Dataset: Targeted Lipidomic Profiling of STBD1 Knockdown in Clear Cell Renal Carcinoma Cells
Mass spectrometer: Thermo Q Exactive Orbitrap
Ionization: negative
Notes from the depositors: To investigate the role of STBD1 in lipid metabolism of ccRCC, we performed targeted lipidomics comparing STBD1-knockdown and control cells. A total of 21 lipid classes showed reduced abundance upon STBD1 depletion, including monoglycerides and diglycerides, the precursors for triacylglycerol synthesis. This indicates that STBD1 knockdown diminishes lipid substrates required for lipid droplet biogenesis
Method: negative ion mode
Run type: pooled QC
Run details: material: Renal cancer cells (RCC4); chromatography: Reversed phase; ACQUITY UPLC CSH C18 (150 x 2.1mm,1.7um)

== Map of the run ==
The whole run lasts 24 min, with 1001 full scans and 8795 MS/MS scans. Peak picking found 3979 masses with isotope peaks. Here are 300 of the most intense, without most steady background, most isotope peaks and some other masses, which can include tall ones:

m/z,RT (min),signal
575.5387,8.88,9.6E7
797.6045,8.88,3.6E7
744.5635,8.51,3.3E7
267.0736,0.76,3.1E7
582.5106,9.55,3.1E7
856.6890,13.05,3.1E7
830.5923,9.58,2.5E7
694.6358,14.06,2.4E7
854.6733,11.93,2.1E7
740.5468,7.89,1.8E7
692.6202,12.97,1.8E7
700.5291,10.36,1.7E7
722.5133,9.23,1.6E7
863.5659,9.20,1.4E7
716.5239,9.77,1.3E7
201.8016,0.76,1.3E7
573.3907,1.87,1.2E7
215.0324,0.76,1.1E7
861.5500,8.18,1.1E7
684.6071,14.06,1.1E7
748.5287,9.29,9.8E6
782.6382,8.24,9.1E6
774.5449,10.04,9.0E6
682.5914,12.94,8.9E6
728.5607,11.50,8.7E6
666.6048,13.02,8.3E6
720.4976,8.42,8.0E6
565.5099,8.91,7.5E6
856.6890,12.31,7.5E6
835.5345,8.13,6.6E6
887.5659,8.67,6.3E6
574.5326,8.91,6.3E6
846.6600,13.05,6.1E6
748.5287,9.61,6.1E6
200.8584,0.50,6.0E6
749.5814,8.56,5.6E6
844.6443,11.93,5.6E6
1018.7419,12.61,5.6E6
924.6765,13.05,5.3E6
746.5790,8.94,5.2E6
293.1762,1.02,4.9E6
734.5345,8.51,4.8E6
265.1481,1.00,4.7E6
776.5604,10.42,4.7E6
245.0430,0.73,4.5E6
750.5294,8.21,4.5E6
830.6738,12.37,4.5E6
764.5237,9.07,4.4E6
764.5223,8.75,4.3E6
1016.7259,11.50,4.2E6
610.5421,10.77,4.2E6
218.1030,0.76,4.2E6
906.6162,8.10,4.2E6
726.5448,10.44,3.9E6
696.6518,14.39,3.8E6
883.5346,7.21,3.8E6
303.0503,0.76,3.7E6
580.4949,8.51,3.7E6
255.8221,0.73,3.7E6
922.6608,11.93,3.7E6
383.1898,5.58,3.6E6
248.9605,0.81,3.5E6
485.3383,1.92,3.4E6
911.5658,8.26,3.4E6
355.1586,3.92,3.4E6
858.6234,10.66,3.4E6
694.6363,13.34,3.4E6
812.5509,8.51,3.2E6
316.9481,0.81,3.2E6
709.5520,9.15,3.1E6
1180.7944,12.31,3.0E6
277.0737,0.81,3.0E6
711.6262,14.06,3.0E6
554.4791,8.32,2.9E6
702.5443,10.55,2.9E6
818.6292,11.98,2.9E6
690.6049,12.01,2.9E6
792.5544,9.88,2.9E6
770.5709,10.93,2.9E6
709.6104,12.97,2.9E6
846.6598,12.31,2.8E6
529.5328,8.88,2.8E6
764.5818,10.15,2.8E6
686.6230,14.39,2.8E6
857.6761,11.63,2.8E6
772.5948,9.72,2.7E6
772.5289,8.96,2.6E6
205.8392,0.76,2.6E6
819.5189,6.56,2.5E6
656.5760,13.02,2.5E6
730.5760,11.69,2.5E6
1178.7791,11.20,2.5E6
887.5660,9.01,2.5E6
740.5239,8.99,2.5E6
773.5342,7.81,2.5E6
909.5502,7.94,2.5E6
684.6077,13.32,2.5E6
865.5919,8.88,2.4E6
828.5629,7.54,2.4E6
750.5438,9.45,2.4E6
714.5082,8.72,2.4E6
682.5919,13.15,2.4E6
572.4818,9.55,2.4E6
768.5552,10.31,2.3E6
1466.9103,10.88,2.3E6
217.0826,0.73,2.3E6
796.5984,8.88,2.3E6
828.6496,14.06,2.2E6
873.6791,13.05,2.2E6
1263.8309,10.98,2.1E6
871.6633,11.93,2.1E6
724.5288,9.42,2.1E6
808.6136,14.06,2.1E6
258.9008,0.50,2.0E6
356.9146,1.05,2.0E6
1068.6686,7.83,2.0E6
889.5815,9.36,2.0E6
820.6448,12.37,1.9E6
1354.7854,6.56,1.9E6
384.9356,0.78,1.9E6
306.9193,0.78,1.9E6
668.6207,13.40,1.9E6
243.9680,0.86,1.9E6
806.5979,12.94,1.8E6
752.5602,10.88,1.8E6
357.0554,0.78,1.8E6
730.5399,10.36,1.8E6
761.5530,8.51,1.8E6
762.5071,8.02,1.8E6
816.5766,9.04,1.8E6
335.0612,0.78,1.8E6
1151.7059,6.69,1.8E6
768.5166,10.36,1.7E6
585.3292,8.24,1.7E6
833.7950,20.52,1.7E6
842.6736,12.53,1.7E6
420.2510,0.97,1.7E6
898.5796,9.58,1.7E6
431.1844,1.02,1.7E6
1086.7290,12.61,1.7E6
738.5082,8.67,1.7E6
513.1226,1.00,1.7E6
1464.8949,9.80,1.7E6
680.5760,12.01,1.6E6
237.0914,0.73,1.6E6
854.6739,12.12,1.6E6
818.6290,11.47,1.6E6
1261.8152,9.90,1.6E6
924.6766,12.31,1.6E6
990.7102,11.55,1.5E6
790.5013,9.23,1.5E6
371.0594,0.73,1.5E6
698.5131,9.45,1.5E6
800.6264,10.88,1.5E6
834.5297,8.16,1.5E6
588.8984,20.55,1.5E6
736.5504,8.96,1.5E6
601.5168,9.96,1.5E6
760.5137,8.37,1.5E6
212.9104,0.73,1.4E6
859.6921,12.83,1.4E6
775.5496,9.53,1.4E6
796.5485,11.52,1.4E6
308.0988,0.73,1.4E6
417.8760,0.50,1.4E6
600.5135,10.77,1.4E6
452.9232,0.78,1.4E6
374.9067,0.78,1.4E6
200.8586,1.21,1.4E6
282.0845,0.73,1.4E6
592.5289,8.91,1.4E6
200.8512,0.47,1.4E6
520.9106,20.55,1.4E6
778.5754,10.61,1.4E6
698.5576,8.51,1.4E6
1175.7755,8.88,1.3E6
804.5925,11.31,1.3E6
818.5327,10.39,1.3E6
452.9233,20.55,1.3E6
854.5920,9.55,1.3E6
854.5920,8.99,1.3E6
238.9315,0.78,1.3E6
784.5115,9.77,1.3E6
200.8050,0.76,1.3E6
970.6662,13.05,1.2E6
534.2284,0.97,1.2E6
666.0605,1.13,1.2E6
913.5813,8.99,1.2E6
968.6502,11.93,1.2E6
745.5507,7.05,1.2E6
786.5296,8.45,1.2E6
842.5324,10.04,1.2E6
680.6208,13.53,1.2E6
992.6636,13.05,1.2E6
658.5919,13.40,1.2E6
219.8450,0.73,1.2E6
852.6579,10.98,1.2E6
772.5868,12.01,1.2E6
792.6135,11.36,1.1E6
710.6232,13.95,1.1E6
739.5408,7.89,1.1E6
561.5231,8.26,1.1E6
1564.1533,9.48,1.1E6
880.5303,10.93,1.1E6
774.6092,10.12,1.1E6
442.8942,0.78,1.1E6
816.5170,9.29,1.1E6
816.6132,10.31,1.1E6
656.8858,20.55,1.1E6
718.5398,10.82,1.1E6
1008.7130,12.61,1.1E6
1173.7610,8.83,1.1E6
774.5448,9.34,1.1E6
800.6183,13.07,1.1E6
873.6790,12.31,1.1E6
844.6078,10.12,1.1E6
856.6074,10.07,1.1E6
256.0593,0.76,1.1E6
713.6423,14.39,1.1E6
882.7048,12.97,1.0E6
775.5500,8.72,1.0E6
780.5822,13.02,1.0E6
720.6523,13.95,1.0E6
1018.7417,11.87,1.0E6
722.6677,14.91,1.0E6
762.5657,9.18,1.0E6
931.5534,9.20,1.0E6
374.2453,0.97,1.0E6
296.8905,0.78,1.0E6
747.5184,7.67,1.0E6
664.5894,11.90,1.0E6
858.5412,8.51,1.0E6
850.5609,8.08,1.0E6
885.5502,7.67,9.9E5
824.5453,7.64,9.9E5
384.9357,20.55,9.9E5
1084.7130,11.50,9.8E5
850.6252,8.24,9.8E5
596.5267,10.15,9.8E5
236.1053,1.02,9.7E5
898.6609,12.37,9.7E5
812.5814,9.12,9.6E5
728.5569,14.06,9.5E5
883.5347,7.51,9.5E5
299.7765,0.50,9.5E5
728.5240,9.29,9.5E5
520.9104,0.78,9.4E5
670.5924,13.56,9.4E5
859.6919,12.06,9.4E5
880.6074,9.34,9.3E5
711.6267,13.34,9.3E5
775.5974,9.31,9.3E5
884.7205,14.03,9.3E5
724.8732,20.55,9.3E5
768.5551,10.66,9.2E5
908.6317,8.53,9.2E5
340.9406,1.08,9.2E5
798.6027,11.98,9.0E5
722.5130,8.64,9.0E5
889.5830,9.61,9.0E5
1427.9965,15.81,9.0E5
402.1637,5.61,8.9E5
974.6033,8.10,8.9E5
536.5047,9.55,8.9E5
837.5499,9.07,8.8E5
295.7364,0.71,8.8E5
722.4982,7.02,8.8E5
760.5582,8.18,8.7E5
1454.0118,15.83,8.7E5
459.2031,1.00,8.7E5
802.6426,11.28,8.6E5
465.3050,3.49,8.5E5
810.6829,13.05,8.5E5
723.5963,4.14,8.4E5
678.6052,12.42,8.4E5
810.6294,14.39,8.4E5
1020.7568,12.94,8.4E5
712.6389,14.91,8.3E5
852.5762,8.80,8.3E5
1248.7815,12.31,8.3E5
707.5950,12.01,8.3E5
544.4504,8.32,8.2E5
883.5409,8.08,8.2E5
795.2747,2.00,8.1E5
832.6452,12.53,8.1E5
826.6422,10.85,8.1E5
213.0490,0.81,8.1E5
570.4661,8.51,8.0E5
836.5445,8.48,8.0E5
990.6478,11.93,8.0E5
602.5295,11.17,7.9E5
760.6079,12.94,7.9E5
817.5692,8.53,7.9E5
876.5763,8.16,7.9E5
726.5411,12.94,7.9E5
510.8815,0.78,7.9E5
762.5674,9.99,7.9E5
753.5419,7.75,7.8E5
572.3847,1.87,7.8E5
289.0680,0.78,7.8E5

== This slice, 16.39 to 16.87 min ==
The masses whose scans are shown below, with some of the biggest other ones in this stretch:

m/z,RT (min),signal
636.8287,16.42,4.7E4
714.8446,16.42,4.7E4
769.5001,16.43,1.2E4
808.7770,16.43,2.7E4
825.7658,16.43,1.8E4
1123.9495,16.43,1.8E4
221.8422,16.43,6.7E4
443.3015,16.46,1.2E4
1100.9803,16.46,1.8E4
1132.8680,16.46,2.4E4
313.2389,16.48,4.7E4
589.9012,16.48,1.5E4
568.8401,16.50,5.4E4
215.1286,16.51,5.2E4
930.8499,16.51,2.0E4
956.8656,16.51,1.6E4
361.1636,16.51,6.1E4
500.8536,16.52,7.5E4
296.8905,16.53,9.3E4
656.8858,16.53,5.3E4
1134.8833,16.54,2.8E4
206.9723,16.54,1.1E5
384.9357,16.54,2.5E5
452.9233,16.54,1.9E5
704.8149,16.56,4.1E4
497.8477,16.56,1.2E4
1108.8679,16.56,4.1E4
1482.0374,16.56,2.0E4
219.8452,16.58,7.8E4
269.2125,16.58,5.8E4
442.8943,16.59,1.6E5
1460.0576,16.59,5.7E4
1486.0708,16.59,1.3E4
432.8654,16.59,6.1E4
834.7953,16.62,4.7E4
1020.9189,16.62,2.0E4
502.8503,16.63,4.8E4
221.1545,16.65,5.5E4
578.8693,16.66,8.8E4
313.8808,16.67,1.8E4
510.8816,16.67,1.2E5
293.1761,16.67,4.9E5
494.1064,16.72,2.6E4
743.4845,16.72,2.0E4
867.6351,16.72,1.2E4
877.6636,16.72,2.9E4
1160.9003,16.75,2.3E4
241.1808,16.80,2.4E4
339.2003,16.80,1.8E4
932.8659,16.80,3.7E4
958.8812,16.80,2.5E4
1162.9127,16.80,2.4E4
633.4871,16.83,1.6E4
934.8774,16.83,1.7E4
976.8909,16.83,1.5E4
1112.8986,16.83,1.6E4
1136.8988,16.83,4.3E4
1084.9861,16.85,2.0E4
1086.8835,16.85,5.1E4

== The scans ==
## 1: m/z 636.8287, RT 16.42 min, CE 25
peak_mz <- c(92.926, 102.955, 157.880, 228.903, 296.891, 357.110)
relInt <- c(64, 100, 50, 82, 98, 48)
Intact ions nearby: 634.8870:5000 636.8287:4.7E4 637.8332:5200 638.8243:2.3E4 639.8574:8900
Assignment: Reads as inorganic or metal-containing ion.

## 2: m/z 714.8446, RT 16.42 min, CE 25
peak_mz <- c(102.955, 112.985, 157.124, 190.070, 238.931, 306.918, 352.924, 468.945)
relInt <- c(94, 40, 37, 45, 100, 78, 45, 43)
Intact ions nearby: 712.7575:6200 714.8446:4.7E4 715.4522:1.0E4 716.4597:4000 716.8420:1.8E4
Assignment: Probably not a sample metabolite as such: salt cluster ion, C10H10O20ClNa10-.

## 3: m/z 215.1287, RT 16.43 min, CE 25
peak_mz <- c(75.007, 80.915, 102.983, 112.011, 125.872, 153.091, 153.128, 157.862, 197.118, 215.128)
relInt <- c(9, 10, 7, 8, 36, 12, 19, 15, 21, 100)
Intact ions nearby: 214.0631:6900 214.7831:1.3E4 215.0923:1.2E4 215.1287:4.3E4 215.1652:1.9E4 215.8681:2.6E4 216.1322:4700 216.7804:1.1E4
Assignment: C11H19O4-; most likely C11H20O4 as [M-H]-. No structure assigned. The spectrum may be mixed.

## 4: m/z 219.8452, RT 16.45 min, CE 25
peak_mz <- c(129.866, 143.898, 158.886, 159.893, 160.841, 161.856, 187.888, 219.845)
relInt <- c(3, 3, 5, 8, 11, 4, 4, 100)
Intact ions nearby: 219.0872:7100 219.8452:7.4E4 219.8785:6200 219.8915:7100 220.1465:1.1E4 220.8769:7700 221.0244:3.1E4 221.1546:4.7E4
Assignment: Reads as inorganic or metal-containing ion.

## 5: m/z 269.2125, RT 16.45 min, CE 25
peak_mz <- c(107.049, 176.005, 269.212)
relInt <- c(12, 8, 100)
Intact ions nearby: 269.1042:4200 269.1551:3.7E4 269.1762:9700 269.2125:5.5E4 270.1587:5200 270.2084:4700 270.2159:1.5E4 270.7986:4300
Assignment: Ion formula probably C16H29O3-. This scan alone may not settle the call.

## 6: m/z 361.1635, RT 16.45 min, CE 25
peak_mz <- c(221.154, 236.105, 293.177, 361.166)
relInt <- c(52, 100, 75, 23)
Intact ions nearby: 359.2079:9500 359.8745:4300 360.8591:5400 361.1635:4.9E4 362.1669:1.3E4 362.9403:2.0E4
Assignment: C18H26NaO6-; most likely C17H26O4 as [M-H+HCOONa]-. No structure assigned. Another ion of the same compound would help confirm this.
Peak assignments: 221.154 C14H21O2- loss of C4H5NaO4; 236.105 C13H16O4-•; 361.166 C18H26NaO6- precursor

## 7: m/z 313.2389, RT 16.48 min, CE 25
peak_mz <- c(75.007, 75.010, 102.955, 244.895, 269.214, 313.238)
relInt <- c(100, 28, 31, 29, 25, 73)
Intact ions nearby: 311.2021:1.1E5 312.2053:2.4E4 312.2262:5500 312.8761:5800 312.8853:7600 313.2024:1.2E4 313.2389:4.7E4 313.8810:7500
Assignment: Ion formula probably C18H33O4-. This scan alone may not settle the call. Much of the strong signal is not assigned to this ion.

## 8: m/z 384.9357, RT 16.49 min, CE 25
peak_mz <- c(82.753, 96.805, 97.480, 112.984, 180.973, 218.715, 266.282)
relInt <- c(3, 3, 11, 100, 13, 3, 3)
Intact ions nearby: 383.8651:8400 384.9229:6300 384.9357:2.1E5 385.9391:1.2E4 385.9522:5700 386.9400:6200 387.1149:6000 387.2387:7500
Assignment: Probably not a sample metabolite as such: salt cluster ion, C6O6F9Na2-. This scan alone may not settle the call.

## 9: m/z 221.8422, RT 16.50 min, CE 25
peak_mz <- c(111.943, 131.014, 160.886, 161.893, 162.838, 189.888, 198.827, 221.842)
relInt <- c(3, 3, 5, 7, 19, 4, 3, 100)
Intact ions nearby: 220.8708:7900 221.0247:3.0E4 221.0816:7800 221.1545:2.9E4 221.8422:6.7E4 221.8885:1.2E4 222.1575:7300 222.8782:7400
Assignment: Reads as inorganic or metal-containing ion.

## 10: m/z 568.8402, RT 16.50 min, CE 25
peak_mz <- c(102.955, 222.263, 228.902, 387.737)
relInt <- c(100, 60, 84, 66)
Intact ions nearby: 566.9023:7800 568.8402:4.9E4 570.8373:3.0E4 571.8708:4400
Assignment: Reads as inorganic or metal-containing ion.

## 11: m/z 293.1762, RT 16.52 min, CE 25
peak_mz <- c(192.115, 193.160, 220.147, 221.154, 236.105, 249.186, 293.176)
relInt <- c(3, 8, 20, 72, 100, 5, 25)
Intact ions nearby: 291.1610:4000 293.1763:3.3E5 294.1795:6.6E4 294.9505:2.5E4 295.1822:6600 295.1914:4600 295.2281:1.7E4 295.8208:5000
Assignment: Ion formula C17H25O4-; adduct and structure open.
Peak assignments: 193.160 C13H21O- loss of C4H4O3; 220.147 C14H20O2-•; 221.154 C14H21O2- loss of C3H4O2; 236.105 C13H16O4-•; 249.186 C16H25O2- loss of CO2; 293.176 C17H25O4- precursor

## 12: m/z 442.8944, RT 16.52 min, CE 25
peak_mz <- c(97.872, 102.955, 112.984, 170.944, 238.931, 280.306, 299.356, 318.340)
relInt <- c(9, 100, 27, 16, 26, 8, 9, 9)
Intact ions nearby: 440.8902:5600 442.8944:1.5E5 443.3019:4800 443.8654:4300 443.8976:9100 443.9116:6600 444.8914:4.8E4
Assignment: Reads as inorganic or metal-containing ion.

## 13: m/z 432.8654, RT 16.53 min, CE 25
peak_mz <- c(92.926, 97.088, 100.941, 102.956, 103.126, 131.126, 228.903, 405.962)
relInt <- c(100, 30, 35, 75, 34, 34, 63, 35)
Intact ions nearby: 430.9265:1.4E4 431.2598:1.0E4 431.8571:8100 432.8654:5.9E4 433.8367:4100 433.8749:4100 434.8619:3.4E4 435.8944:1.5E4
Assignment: Reads as inorganic or metal-containing ion.

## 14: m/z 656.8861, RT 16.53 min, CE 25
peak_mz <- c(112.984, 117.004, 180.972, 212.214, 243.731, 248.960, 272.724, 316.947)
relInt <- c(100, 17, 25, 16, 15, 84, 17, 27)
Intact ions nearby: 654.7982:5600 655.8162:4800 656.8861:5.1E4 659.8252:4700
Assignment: Reads as inorganic or metal-containing ion.

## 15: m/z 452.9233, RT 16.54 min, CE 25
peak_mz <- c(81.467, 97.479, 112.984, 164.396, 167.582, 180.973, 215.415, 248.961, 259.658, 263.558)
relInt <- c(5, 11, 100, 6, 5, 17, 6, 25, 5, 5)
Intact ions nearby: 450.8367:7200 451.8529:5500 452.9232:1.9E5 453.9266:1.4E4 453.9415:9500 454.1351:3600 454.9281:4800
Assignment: Reads as inorganic or metal-containing ion.

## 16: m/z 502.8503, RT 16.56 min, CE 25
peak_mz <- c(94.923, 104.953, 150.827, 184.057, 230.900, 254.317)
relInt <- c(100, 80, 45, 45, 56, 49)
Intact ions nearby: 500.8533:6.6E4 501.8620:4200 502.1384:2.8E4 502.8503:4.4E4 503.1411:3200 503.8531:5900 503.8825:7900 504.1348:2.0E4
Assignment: Reads as inorganic or metal-containing ion.

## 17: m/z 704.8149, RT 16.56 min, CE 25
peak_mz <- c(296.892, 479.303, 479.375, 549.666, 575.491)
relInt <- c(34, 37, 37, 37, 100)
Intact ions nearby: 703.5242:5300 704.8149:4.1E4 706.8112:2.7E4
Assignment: Probably not a sample metabolite as such: salt cluster ion, C9H9O18Cl2Na10-. This scan alone may not settle the call.

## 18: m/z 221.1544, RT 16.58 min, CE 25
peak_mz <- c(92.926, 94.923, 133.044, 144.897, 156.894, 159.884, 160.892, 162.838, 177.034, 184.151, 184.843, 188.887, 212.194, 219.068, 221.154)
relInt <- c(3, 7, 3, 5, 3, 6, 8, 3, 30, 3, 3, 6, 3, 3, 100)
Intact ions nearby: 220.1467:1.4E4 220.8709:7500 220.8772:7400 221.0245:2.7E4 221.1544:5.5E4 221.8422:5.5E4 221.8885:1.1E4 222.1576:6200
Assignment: Reads as inorganic or metal-containing ion. This scan alone may not settle the call. The spectrum may be mixed.

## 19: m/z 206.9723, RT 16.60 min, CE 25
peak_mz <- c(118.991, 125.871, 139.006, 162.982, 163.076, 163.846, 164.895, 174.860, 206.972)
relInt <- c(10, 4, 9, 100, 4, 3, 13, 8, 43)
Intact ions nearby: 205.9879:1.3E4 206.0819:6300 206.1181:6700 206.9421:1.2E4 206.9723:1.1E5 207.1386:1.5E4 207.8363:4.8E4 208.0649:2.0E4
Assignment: Reads as inorganic or metal-containing ion.

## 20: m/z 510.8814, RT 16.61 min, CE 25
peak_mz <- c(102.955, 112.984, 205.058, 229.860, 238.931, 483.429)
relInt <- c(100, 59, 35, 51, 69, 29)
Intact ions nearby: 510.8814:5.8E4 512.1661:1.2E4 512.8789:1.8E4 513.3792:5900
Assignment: Reads as inorganic or metal-containing ion. This scan alone may not settle the call.

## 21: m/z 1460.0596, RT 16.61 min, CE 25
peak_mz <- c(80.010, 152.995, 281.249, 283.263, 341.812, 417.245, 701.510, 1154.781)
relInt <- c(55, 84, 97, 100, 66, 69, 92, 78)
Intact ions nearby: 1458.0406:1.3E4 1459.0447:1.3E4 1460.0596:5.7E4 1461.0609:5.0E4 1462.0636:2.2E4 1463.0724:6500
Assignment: Ion formula probably C81H153O17P2-.

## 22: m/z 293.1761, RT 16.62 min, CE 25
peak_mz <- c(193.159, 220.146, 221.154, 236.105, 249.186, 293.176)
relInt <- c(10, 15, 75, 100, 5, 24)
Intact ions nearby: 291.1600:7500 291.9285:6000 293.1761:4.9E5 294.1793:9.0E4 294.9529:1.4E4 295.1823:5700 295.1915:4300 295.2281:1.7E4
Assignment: Ion formula C17H25O4-; adduct and structure open.
Peak assignments: 193.159 C13H21O- loss of C4H4O3; 220.146 C14H20O2-•; 221.154 C14H21O2- loss of C3H4O2; 236.105 C13H16O4-•; 249.186 C16H25O2- loss of CO2; 293.176 C17H25O4- precursor

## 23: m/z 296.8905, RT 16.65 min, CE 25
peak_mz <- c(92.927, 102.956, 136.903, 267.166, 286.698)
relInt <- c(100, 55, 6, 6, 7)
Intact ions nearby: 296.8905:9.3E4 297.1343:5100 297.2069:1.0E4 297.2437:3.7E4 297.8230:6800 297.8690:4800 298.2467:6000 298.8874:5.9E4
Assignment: Probably not a sample metabolite as such: salt cluster ion, C3H3O6Cl2Na4-.

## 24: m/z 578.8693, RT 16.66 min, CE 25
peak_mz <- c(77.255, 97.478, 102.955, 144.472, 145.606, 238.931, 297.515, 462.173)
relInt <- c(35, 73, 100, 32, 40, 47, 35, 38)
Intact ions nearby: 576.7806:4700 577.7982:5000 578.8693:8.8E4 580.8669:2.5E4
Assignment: Reads as inorganic or metal-containing ion. This scan alone may not settle the call.

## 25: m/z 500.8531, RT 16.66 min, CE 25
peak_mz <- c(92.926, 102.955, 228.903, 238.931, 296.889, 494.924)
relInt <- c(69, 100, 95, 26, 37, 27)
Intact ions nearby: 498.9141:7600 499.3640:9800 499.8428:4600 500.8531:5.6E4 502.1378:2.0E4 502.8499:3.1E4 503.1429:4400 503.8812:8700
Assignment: Reads as inorganic or metal-containing ion.

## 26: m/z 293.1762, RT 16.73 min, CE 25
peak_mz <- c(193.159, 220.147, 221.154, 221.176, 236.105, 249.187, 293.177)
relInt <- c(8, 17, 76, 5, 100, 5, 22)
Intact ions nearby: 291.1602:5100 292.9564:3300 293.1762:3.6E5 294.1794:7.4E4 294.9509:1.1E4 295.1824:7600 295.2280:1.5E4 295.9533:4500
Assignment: Ion formula C17H25O4-; adduct and structure open.
Peak assignments: 193.159 C13H21O- loss of C4H4O3; 220.147 C14H20O2-•; 221.154 C14H21O2- loss of C3H4O2; 236.105 C13H16O4-•; 249.187 C16H25O2- loss of CO2; 293.177 C17H25O4- precursor

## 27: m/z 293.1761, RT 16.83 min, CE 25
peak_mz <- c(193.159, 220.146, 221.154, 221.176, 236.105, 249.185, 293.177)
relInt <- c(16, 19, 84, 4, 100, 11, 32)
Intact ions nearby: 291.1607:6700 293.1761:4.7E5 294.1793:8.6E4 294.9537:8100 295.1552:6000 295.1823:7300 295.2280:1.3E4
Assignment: Ion formula C17H25O4-; adduct and structure open.
Peak assignments: 193.159 C13H21O- loss of C4H4O3; 220.146 C14H20O2-•; 221.154 C14H21O2- loss of C3H4O2; 236.105 C13H16O4-•; 249.185 C16H25O2- loss of CO2; 293.177 C17H25O4- precursor

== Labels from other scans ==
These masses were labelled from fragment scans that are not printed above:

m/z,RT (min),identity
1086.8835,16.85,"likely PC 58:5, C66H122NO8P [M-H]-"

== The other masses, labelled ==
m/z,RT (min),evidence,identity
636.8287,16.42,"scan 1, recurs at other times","probably an inorganic or metal-containing ion (perhaps background, or a peak's tail)"
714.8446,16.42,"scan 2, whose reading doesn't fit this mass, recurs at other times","unknown (perhaps background, or a peak's tail)"
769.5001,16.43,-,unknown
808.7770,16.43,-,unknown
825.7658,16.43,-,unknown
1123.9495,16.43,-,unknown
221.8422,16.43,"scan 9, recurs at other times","probably an inorganic or metal-containing ion (perhaps background, or a peak's tail)"
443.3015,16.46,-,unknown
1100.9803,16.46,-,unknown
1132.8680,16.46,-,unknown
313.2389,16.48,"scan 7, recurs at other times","tentatively C18H33O4- (the spectrum may be mixed) (perhaps background, or a peak's tail)"
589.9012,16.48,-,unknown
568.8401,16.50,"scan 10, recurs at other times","probably an inorganic or metal-containing ion (perhaps background, or a peak's tail)"
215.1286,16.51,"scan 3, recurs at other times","probably C11H20O4 [M-H]- (the spectrum may be mixed) (perhaps background, or a peak's tail)"
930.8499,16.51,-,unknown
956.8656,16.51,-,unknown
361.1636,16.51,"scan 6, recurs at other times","probably C17H26O4 [M-H+HCOONa]- (perhaps background, or a peak's tail)"
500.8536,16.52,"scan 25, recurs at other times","probably an inorganic or metal-containing ion (perhaps background, or a peak's tail)"
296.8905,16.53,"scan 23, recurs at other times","probably a salt cluster ion (perhaps background, or a peak's tail)"
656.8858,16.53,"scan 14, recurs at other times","probably an inorganic or metal-containing ion (perhaps background, or a peak's tail)"
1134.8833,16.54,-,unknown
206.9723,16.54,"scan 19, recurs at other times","probably an inorganic or metal-containing ion (perhaps background, or a peak's tail)"
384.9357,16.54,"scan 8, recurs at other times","probably a salt cluster ion (perhaps background, or a peak's tail)"
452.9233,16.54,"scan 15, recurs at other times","probably an inorganic or metal-containing ion (perhaps background, or a peak's tail)"
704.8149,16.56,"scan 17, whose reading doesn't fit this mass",unknown
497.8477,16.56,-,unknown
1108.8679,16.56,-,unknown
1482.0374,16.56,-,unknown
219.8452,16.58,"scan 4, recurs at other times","probably an inorganic or metal-containing ion (perhaps background, or a peak's tail)"
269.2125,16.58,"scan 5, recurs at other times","tentatively C16H29O3- (perhaps background, or a peak's tail)"
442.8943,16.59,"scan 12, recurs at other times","probably an inorganic or metal-containing ion (perhaps background, or a peak's tail)"
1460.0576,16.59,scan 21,tentatively C81H153O17P2-
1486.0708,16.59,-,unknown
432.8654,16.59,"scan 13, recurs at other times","probably an inorganic or metal-containing ion (perhaps background, or a peak's tail)"
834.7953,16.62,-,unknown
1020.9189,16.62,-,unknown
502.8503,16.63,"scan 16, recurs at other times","probably an inorganic or metal-containing ion (perhaps background, or a peak's tail)"
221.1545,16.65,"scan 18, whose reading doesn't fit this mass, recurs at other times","unknown (perhaps background, or a peak's tail)"
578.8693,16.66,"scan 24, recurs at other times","probably an inorganic or metal-containing ion (perhaps background, or a peak's tail)"
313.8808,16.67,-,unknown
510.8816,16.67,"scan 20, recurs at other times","probably an inorganic or metal-containing ion (perhaps background, or a peak's tail)"
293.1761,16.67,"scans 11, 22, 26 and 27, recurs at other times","C17H25O4- (perhaps background, or a peak's tail)"
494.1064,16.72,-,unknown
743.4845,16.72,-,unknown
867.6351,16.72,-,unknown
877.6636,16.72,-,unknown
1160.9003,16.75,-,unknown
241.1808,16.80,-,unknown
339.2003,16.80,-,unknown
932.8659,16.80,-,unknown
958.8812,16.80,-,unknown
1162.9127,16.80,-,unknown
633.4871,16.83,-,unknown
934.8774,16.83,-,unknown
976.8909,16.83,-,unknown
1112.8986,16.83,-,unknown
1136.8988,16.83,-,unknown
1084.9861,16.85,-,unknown